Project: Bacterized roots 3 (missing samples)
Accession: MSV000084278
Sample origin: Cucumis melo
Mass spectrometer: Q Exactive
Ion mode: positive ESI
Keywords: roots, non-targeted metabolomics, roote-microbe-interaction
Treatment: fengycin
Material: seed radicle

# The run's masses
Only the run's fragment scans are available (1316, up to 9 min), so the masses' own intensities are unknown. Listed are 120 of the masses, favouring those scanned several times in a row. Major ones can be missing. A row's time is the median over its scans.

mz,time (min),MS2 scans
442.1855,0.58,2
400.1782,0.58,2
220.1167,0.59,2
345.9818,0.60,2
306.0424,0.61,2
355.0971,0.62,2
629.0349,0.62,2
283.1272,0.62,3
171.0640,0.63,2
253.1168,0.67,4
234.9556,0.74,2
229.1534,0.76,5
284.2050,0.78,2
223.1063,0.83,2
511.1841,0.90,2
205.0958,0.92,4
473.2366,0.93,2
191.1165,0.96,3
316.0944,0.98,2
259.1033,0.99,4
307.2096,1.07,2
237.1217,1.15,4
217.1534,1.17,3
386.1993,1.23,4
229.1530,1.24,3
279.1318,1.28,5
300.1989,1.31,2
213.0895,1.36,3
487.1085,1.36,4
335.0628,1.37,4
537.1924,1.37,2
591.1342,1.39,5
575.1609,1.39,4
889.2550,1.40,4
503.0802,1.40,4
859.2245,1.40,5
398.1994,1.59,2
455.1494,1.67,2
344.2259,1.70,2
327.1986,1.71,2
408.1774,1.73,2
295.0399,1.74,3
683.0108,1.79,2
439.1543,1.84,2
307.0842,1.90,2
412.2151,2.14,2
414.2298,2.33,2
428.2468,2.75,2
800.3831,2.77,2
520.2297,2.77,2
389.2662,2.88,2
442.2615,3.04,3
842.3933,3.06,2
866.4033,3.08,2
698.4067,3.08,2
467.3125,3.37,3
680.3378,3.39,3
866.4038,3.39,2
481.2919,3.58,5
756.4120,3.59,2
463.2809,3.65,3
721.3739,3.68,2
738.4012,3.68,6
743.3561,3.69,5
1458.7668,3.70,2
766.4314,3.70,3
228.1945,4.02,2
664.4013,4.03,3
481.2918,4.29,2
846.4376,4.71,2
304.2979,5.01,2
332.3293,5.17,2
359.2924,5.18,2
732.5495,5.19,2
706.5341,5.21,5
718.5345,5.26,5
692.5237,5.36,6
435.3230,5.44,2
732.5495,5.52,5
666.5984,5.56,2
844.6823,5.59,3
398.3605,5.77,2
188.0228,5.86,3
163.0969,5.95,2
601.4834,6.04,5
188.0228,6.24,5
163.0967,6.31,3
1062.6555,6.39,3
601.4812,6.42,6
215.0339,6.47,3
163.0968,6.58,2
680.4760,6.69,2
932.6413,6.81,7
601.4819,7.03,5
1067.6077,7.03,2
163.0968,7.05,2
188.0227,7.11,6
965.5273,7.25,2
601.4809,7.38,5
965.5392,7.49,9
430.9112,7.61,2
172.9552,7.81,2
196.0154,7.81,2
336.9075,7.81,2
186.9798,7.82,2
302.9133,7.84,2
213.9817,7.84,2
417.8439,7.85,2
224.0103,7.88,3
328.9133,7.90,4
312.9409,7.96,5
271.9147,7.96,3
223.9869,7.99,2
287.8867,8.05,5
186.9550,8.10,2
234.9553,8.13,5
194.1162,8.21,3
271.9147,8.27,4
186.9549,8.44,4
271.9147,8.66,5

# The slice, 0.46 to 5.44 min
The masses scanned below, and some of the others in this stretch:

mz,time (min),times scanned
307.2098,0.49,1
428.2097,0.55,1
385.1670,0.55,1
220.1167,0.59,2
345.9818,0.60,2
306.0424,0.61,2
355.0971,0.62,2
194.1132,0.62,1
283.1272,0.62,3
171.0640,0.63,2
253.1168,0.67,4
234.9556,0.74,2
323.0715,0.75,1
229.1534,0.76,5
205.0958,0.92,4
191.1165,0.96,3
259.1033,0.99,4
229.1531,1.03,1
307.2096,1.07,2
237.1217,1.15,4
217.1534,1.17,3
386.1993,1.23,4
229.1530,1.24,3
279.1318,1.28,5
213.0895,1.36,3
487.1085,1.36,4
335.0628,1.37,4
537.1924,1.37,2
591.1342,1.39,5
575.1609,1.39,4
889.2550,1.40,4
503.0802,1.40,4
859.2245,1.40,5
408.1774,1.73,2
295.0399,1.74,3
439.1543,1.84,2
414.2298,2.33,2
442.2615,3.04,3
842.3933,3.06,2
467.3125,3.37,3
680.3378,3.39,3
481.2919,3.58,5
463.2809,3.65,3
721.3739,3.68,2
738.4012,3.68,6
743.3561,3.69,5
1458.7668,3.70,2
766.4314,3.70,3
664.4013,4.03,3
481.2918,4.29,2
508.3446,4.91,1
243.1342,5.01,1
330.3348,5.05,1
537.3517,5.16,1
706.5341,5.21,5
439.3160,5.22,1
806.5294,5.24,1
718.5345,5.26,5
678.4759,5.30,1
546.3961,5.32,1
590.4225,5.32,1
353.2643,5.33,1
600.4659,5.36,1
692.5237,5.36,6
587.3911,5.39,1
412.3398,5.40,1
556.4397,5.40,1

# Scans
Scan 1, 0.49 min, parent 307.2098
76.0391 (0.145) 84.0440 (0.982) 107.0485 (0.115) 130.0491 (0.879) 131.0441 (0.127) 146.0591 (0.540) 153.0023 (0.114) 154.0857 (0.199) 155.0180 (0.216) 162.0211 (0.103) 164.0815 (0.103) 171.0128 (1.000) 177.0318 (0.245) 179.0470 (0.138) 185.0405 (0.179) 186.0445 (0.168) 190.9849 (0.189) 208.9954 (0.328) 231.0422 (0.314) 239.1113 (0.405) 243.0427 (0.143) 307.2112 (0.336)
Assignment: Fragments with one fitting formula: 154.0857 C8H12NO2+, 107.0485 C7H7O+, 84.0440 C4H6NO+, 76.0391 C2H6NO2+.

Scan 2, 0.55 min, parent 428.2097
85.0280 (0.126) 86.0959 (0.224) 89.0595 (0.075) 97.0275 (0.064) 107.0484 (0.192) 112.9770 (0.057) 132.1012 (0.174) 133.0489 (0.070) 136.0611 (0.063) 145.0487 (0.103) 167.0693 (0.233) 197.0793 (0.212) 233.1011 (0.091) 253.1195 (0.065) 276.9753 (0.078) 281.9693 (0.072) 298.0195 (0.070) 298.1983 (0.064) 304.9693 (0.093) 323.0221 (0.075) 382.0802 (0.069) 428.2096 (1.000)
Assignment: Fragments with one fitting formula: 167.0693 C9H11O3+, 145.0487 C6H9O4+, 136.0611 C5H6N5+, 133.0489 C5H9O4+, 132.1012 C6H14NO2+, 107.0484 C7H7O+, 97.0275 C5H5O2+, 89.0595 C4H9O2+, 86.0959 C5H12N+, 85.0280 C4H5O2+. Formula candidates: C17H34NO11+, score 0.48.

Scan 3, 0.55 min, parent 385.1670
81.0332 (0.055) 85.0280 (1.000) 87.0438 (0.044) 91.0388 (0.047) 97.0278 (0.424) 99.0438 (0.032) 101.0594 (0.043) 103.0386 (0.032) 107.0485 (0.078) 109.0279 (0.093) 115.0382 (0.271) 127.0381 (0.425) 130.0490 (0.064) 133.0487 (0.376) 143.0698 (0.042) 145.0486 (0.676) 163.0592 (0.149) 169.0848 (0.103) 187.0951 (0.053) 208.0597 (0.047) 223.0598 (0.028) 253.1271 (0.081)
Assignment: C15H29O11+; most likely C15H28O11 as [M+H]+. No structure assigned.
Fragment ions: 253.1271 C10H21O7+ (loss of C5H8O4); 187.0951 C9H15O4+ (loss of C6H14O7); 169.0848 C9H13O3+; 163.0592 C6H11O5+; 145.0486 C6H9O4+; 143.0698 C7H11O3+; 133.0487 C5H9O4+; 127.0381 C6H7O3+; 115.0382 C5H7O3+; 109.0279 C6H5O2+; 107.0485 C7H7O+; 101.0594 C5H9O2+; 97.0278 C5H5O2+; 91.0388 C3H7O3+; 87.0438 C4H7O2+; 85.0280 C4H5O2+; 81.0332 C5H5O+

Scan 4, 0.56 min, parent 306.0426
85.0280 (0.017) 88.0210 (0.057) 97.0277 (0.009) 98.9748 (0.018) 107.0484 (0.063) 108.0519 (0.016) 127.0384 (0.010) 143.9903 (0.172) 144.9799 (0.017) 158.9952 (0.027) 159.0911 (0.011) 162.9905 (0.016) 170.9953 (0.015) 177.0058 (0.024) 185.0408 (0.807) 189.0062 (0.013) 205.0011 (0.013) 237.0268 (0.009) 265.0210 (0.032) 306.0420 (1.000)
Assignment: [M+Na]+ of C9H17NO5S2, probably CN(C)C(=S)SC1OC(CO)C(O)C(O)C1O.
Structure candidates for C9H17NO5S2 [M+Na]+, most likely first: CN(C)C(=S)SC1OC(CO)C(O)C(O)C1O 74%; something else 26%
Fragment ions: 306.0420 C9H17NNaO5S2+ precursor; 143.9903 C3H7NNaS2+ (loss of C6H10O5); 107.0484 C7H7O+; 88.0210 C3H6NS+

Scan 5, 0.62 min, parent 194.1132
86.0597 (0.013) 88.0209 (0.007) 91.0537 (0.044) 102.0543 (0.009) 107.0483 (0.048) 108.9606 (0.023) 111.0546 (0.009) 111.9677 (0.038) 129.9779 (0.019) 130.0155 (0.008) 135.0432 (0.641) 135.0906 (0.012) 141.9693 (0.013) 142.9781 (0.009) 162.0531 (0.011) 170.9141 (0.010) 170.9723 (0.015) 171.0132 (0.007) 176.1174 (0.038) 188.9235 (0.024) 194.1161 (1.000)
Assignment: Unknown.

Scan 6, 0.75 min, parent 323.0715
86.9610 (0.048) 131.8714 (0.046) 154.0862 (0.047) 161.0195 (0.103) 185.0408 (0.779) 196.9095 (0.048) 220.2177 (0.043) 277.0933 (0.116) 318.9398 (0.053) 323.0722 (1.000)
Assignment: Best ion formula, uncertain: C13H16NaO8+.
Structure candidates for C13H16O8 [M+Na]+, most likely first: 1-(4-Hydroxybenzoyl)glucose, O=C(OC1OC(CO)C(O)C(O)C1O)c1ccc(O)cc1 17%; Benzoic acid + 1O, O-Hex, O=C(O)c1ccccc1OC1OC(CO)C(O)C(O)C1O 6%; glucosyl salicylate, O=C(OC1OC(CO)C(O)C(O)C1O)c1ccccc1O 4%; O=C(O)c1cccc(OC2OC(CO)C(O)C(O)C2O)c1 3%; something else 70%
Fragment ions: 323.0722 C13H16NaO8+ precursor; 185.0408 C6H10NaO5+ (loss of C7H6O3); 161.0195 C7H6NaO3+ (loss of C6H10O5)

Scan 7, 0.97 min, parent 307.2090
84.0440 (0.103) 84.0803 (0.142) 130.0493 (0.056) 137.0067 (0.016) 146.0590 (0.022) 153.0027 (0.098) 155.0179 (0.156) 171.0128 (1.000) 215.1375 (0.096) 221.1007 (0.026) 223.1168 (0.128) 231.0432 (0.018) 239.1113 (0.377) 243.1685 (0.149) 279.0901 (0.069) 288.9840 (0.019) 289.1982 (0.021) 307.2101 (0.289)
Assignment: Fragments with one fitting formula: 84.0803 C5H10N+, 84.0440 C4H6NO+.

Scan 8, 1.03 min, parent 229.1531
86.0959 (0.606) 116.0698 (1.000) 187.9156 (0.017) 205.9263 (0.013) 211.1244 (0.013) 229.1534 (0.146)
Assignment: Tentatively H-Ile-Pro-OH, CCC(C)C(N)C(=O)N1CCCC1C(=O)O or a related isomer (C11H20N2O3, [M+H]+). Class: Carboxylic acids and derivatives.
Structure candidates for C11H20N2O3 [M+H]+, most likely first: H-Ile-Pro-OH, CCC(C)C(N)C(=O)N1CCCC1C(=O)O 37%; Leucylproline, CC(C)CC(N)C(=O)N1CCCC1C(=O)O 16%; something else 47%
Fragment ions: 229.1534 C11H21N2O3+ precursor; 116.0698 C5H10NO2+ (loss of C6H11NO); 86.0959 C5H12N+ (loss of C6H9NO3)

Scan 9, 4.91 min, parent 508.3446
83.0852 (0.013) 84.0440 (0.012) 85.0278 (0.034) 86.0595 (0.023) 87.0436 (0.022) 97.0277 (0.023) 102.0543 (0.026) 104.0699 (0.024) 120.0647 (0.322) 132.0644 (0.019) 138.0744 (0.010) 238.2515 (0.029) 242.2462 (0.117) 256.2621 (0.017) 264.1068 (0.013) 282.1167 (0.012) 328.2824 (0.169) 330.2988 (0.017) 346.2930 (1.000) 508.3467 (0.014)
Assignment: Losses from the precursor: C6H10O5 to 346.2930, C6H12O6 to 328.2824. Formula candidates: C25H50NO9+, score 0.86. If right, neutral C25H46O9, [M+NH4]+. If C25H50NO9+: fragments: 346.2930 C19H40NO4+, 328.2824 C19H38NO3+, 242.2462 C15H32NO+.

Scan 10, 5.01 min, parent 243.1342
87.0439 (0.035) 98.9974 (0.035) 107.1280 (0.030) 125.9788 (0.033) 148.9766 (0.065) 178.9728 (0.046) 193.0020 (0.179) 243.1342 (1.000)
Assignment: Ion formula C14H20NaO2+; adduct and structure open. This ion alone may not settle the call.

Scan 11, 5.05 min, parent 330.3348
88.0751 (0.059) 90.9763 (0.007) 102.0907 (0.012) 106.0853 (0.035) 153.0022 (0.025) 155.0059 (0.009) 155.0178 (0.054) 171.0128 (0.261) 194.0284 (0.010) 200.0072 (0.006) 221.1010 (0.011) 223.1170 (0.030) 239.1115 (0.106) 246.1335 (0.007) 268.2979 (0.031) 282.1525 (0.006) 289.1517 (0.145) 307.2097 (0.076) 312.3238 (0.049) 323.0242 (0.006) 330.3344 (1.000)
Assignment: Losses from the precursor: H2O to 312.3238. Fragments with one fitting formula: 106.0853 C4H12NO2+, 88.0751 C4H10NO+.

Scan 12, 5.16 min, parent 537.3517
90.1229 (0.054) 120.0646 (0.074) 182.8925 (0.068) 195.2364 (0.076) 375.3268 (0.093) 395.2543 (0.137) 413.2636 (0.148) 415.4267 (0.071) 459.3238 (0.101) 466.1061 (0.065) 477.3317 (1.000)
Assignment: C32H50NaO5+; most likely C32H50O5 as [M+Na]+. No structure assigned.
Structure candidates for C32H50O5 [M+Na]+, most likely first: Alisol B 23-acetate, CC(=O)OC(CC(C)C1=C2CC(O)C3C4(C)CCC(=O)C(C)(C)C4CCC3(C)C2(C)CC1)C1OC1(C)C 26%; something else 74%
Fragment ions: 477.3317 C30H46NaO3+ (loss of C2H4O2); 459.3238 C32H43O2+; 413.2636 C24H38NaO4+ (loss of C8H12O)

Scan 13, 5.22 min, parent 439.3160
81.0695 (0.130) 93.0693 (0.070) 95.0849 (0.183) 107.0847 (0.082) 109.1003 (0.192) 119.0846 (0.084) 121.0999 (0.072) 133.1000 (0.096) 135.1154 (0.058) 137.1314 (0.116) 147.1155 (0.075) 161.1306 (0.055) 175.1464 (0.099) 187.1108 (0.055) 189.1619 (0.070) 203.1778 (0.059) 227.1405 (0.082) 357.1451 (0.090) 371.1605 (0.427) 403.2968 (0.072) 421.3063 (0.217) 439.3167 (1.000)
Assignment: Ion formula C29H43O3+; adduct and structure open.
Fragment ions: 439.3167 C29H43O3+ precursor; 421.3063 C29H41O2+ (loss of H2O); 403.2968 C29H39O+ (loss of 2 H2O); 203.1778 C15H23+; 189.1619 C14H21+; 187.1108 C13H15O+; 175.1464 C13H19+; 161.1306 C12H17+; 147.1155 C11H15+; 137.1314 C10H17+; 135.1154 C10H15+; 133.1000 C10H13+; 121.0999 C9H13+; 119.0846 C9H11+; 109.1003 C8H13+; 107.0847 C8H11+; 95.0849 C7H11+; 93.0693 C7H9+; 81.0695 C6H9+

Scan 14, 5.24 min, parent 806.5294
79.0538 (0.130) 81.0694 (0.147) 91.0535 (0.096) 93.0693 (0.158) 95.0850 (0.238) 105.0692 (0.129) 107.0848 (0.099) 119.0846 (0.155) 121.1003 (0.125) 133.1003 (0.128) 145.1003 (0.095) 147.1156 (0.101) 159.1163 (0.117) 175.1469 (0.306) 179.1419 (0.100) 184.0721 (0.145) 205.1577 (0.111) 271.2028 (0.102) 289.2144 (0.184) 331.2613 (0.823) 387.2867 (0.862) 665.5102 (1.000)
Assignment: Best ion formula, uncertain: C45H77NO9P+. Class: Glycerophospholipids.
Fragment ions: 665.5102 C43H69O5+ (loss of C2H8NO4P); 387.2867 C25H39O3+; 331.2613 C22H35O2+; 289.2144 C19H29O2+; 271.2028 C19H27O+; 205.1577 C14H21O+; 184.0721 C5H15NO4P+; 179.1419 C12H19O+; 175.1469 C13H19+; 159.1163 C12H15+; 147.1156 C11H15+; 145.1003 C11H13+; 133.1003 C10H13+; 121.1003 C9H13+; 119.0846 C9H11+; 107.0848 C8H11+; 105.0692 C8H9+; 95.0850 C7H11+; 93.0693 C7H9+; 91.0535 C7H7+; 81.0694 C6H9+; 79.0538 C6H7+

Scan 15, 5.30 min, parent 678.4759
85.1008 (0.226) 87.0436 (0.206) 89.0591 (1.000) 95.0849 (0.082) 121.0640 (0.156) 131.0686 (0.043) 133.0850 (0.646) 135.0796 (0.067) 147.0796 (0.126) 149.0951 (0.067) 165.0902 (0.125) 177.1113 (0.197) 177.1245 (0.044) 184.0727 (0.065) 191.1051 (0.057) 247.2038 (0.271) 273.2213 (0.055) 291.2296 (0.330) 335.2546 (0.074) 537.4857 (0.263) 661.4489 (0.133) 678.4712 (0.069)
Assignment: Tentatively CCCCCCCCCc1ccc(OCCOCCOCCOCCOCCOCCOCCOCCOCCOCCO)cc1 or a related isomer (C35H64O11, [M+NH4]+).
Structure candidates for C35H64O11 [M+NH4]+, most likely first: CCCCCCCCCc1ccc(OCCOCCOCCOCCOCCOCCOCCOCCOCCOCCO)cc1 17%; CCCCCCC(C)(C)c1ccc(OCCOCCOCCOCCOCCOCCOCCOCCOCCOCCO)cc1 14%; CC(C)CC(C)CC(C)c1ccc(OCCOCCOCCOCCOCCOCCOCCOCCOCCOCCO)cc1 6%; something else 63%
Fragment ions: 678.4712 C35H68NO11+ precursor; 661.4489 C35H65O11+ (loss of NH3); 537.4857 C34H65O4+ (loss of CH3NO7); 335.2546 C21H35O3+; 291.2296 C19H31O2+; 247.2038 C17H27O+; 191.1051 C12H15O2+; 177.1113 C8H17O4+; 165.0902 C10H13O2+; 149.0951 C10H13O+; 147.0796 C10H11O+; 135.0796 C9H11O+; 133.0850 C6H13O3+; 131.0686 C6H11O3+; 121.0640 C8H9O+; 95.0849 C7H11+; 89.0591 C4H9O2+; 87.0436 C4H7O2+; 85.1008 C6H13+

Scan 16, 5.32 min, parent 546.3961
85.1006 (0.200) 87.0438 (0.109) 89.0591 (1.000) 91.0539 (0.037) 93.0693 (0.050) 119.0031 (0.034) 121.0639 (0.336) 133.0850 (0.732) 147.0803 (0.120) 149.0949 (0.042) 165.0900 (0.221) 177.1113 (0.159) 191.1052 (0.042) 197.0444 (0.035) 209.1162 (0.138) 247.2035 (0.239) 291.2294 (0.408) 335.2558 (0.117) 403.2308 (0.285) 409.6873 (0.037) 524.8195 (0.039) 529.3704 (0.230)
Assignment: Tentatively CCCCCCCCCc1ccc(OCCOCCOCCOCCOCCOCCOCCO)cc1 or a related isomer (C29H52O8, [M+NH4]+). Class: Benzene and substituted derivatives.
Structure candidates for C29H52O8 [M+NH4]+, most likely first: CCCCCCCCCc1ccc(OCCOCCOCCOCCOCCOCCOCCO)cc1 22%; CCCCCCC(C)(C)c1ccc(OCCOCCOCCOCCOCCOCCOCCO)cc1 18%; something else 60%
Fragment ions: 529.3704 C29H53O8+ (loss of NH3); 403.2308 C20H35O8+ (loss of C9H21N); 291.2294 C19H31O2+; 247.2035 C17H27O+; 209.1162 C12H17O3+; 191.1052 C12H15O2+; 165.0900 C10H13O2+; 149.0949 C10H13O+; 147.0803 C10H11O+; 121.0639 C8H9O+; 93.0693 C7H9+; 87.0438 C4H7O2+; 85.1006 C6H13+

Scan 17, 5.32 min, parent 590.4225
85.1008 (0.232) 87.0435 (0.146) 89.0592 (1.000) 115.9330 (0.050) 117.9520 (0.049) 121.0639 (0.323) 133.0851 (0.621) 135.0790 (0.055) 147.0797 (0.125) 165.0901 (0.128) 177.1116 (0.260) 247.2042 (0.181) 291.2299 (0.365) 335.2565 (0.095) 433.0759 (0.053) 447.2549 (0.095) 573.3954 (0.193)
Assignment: Tentatively CCCCCCCCCc1ccc(OCCOCCOCCOCCOCCOCCOCCOCCO)cc1 or a related isomer (C31H56O9, [M+NH4]+). Class: Phenol ethers.
Structure candidates for C31H56O9 [M+NH4]+, most likely first: CCCCCCCCCc1ccc(OCCOCCOCCOCCOCCOCCOCCOCCO)cc1 30%; CCCCCCC(C)(C)c1ccc(OCCOCCOCCOCCOCCOCCOCCOCCO)cc1 20%; something else 50%
Fragment ions: 573.3954 C31H57O9+ (loss of NH3); 447.2549 C22H39O9+ (loss of C9H21N); 291.2299 C19H31O2+; 247.2042 C17H27O+; 165.0901 C10H13O2+; 147.0797 C10H11O+; 135.0790 C9H11O+; 121.0639 C8H9O+; 87.0435 C4H7O2+; 85.1008 C6H13+

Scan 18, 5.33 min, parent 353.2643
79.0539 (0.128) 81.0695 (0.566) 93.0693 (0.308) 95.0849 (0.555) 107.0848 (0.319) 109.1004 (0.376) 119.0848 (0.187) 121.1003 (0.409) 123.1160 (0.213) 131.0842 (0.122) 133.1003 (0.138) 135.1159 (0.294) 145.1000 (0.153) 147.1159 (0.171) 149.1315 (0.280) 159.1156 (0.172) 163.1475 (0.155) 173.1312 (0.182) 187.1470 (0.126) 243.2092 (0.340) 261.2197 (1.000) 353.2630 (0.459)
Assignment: A weak lead: MG 18:3, C21H36O4, [M+H]+.
Fragment ions: 353.2630 C21H37O4+ precursor; 261.2197 C18H29O+ (loss of C3H8O3); 243.2092 C18H27+; 187.1470 C14H19+; 173.1312 C13H17+; 163.1475 C12H19+ (loss of C9H18O4); 159.1156 C12H15+; 149.1315 C11H17+; 147.1159 C11H15+; 145.1000 C11H13+; 135.1159 C10H15+; 133.1003 C10H13+; 131.0842 C10H11+; 123.1160 C9H15+; 121.1003 C9H13+; 119.0848 C9H11+; 109.1004 C8H13+; 107.0848 C8H11+; 95.0849 C7H11+; 93.0693 C7H9+; 81.0695 C6H9+; 79.0539 C6H7+

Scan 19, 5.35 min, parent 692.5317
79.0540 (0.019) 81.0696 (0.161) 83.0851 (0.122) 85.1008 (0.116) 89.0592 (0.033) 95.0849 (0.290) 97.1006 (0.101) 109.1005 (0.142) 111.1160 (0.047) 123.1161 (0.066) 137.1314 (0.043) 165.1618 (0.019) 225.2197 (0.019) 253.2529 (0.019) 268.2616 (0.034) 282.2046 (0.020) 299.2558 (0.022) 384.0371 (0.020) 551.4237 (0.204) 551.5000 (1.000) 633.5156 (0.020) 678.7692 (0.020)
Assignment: Fragments with one fitting formula: 123.1161 C9H15+, 109.1005 C8H13+, 97.1006 C7H13+, 95.0849 C7H11+, 85.1008 C6H13+, 83.0851 C6H11+, 81.0696 C6H9+.

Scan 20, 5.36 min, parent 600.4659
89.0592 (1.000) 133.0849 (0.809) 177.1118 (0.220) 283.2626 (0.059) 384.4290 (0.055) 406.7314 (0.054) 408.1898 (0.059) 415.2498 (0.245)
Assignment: Likely Polidocanol, CCCCCCCCCCCCOCCOCCOCCOCCOCCOCCOCCOCCOCCO or a close isomer (C30H62O10, [M+NH4]+). Class: Organooxygen compounds.
Fragment ions: 415.2498 C18H39O10+ (loss of C12H27N); 177.1118 C8H17O4+; 133.0849 C6H13O3+; 89.0592 C4H9O2+

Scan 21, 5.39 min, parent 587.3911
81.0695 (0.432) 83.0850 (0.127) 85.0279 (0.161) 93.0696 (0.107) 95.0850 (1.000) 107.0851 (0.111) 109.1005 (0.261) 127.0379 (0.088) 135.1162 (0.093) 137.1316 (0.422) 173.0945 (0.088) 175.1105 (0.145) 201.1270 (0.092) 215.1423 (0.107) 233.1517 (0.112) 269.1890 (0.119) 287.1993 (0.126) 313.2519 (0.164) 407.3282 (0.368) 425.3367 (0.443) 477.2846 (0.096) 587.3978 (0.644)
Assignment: Losses from the precursor: C6H12O6 to 407.3282. Fragments with one fitting formula: 137.1316 C10H17+, 135.1162 C10H15+, 127.0379 C6H7O3+, 109.1005 C8H13+, 107.0851 C8H11+, 95.0850 C7H11+, 93.0696 C7H9+, 85.0279 C4H5O2+, 83.0850 C6H11+, 81.0695 C6H9+. Formula candidates: C27H61N2O7P2+, score 0.13.

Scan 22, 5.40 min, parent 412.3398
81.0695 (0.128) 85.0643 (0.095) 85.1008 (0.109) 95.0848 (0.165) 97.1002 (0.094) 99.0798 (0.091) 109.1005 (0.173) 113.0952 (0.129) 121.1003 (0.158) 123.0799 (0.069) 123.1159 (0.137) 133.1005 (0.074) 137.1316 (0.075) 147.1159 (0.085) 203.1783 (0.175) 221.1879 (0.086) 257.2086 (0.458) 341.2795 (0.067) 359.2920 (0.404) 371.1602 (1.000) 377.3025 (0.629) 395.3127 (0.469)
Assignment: C24H46NO4+; most likely C24H42O4 as [M+NH4]+. No structure assigned.
Fragment ions: 395.3127 C24H43O4+ (loss of NH3); 377.3025 C24H41O3+ (loss of H2O + NH3); 359.2920 C24H39O2+ (loss of 2 H2O + NH3); 257.2086 C15H29O3+ (loss of C9H17NO); 221.1879 C15H25O+ (loss of C9H21NO3); 203.1783 C15H23+; 147.1159 C11H15+; 137.1316 C10H17+; 133.1005 C10H13+; 123.1159 C9H15+; 123.0799 C8H11O+; 121.1003 C9H13+; 113.0952 C7H13O+; 109.1005 C8H13+; 99.0798 C6H11O+; 97.1002 C7H13+; 95.0848 C7H11+; 85.1008 C6H13+; 85.0643 C5H9O+; 81.0695 C6H9+

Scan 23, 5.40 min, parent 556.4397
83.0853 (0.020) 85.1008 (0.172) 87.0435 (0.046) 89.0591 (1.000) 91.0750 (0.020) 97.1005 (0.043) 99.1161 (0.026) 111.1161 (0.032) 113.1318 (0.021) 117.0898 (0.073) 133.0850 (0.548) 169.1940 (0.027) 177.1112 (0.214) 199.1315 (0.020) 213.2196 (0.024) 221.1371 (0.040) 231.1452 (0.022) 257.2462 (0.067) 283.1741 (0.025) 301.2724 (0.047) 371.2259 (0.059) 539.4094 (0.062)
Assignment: Tentatively Octaethylene glycol monododecyl ether, CCCCCCCCCCCCOCCOCCOCCOCCOCCOCCOCCOCCO or a related isomer (C28H58O9, [M+NH4]+). Class: Organooxygen compounds.
Fragment ions: 371.2259 C16H35O9+ (loss of C12H27N); 301.2724 C18H37O3+; 257.2462 C16H33O2+; 221.1371 C10H21O5+; 177.1112 C8H17O4+; 133.0850 C6H13O3+; 117.0898 C6H13O2+; 97.1005 C7H13+; 89.0591 C4H9O2+; 87.0435 C4H7O2+; 85.1008 C6H13+

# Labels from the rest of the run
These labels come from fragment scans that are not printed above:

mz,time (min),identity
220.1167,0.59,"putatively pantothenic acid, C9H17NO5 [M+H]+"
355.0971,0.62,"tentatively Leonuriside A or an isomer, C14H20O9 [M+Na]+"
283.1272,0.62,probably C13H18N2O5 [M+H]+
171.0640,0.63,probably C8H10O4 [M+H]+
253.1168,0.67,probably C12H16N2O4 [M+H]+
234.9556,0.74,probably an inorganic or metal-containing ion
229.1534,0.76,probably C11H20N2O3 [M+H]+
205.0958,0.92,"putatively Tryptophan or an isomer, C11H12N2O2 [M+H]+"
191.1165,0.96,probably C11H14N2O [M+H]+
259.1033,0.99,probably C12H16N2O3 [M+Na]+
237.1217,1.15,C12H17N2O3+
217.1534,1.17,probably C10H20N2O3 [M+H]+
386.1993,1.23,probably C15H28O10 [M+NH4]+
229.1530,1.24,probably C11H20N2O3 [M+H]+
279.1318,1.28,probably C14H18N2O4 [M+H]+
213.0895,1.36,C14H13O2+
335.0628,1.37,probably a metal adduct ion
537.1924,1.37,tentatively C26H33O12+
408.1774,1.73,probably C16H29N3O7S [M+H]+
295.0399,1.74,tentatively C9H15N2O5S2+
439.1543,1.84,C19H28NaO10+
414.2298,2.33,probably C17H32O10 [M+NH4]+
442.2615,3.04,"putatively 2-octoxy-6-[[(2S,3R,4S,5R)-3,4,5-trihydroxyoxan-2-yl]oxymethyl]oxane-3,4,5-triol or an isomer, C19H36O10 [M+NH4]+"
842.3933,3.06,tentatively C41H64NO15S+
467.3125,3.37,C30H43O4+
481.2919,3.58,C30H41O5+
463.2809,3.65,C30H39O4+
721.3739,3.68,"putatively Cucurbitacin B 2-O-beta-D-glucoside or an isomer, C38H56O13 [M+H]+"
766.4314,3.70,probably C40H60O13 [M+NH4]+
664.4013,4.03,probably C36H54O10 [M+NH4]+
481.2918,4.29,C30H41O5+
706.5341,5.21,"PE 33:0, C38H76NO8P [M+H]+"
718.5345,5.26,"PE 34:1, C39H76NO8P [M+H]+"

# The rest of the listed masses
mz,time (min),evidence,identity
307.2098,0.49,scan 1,not assigned
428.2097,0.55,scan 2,not assigned
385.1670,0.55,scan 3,probably C15H28O11 [M+H]+
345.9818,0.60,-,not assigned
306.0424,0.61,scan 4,"likely CN(C)C(=S)SC1OC(CO)C(O)C(O)C1O, C9H17NO5S2 [M+Na]+"
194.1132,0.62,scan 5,not assigned
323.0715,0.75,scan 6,tentatively C13H16NaO8+
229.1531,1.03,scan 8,"tentatively H-Ile-Pro-OH or an isomer, C11H20N2O3 [M+H]+"
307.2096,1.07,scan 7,not assigned
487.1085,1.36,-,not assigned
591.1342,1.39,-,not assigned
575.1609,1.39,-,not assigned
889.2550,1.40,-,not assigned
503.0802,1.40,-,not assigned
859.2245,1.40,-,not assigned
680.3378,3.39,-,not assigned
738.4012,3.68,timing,probably [M+NH4]+ of the molecule that gives 721.3739 (putatively Cucurbitacin B 2-O-beta-D-glucoside or an isomer)
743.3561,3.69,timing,probably [M+Na]+ of the molecule that gives 721.3739 (putatively Cucurbitacin B 2-O-beta-D-glucoside or an isomer)
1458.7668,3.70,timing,probably [2M+NH4]+ of the molecule that gives 721.3739 (putatively Cucurbitacin B 2-O-beta-D-glucoside or an isomer)
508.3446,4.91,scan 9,not assigned
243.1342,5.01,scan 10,probably C14H20NaO2+
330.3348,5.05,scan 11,not assigned
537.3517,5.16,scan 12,probably C32H50O5 [M+Na]+
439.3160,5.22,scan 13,C29H43O3+
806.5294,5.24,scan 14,tentatively C45H77NO9P+
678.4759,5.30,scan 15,"tentatively CCCCCCCCCc1ccc(OCCOCCOCCOCCOCCOCCOCCOCCOCCOCCO)cc1 or an isomer, C35H64O11 [M+NH4]+, usually a lab contaminant"
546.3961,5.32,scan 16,"tentatively CCCCCCCCCc1ccc(OCCOCCOCCOCCOCCOCCOCCO)cc1 or an isomer, C29H52O8 [M+NH4]+, usually a lab contaminant"
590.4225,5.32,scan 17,"tentatively CCCCCCCCCc1ccc(OCCOCCOCCOCCOCCOCCOCCOCCO)cc1 or an isomer, C31H56O9 [M+NH4]+, usually a lab contaminant"
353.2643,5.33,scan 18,"tentatively MG 18:3, C21H36O4 [M+H]+"
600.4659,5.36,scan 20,"likely Polidocanol or an isomer, C30H62O10 [M+NH4]+, usually a lab contaminant"
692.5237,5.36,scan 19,not assigned
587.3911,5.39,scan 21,not assigned
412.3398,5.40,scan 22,probably C24H42O4 [M+NH4]+
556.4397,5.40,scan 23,"tentatively Octaethylene glycol monododecyl ether or an isomer, C28H58O9 [M+NH4]+, usually a lab contaminant"

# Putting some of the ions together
- At 3.68 min, 4 masses probably come from one molecule, putatively Cucurbitacin B 2-O-beta-D-glucoside or an isomer (C38H56O13): 721.3739 [M+H]+, 743.3561 [M+Na]+, 738.4012 [M+NH4]+ and 1458.7668 [2M+NH4]+.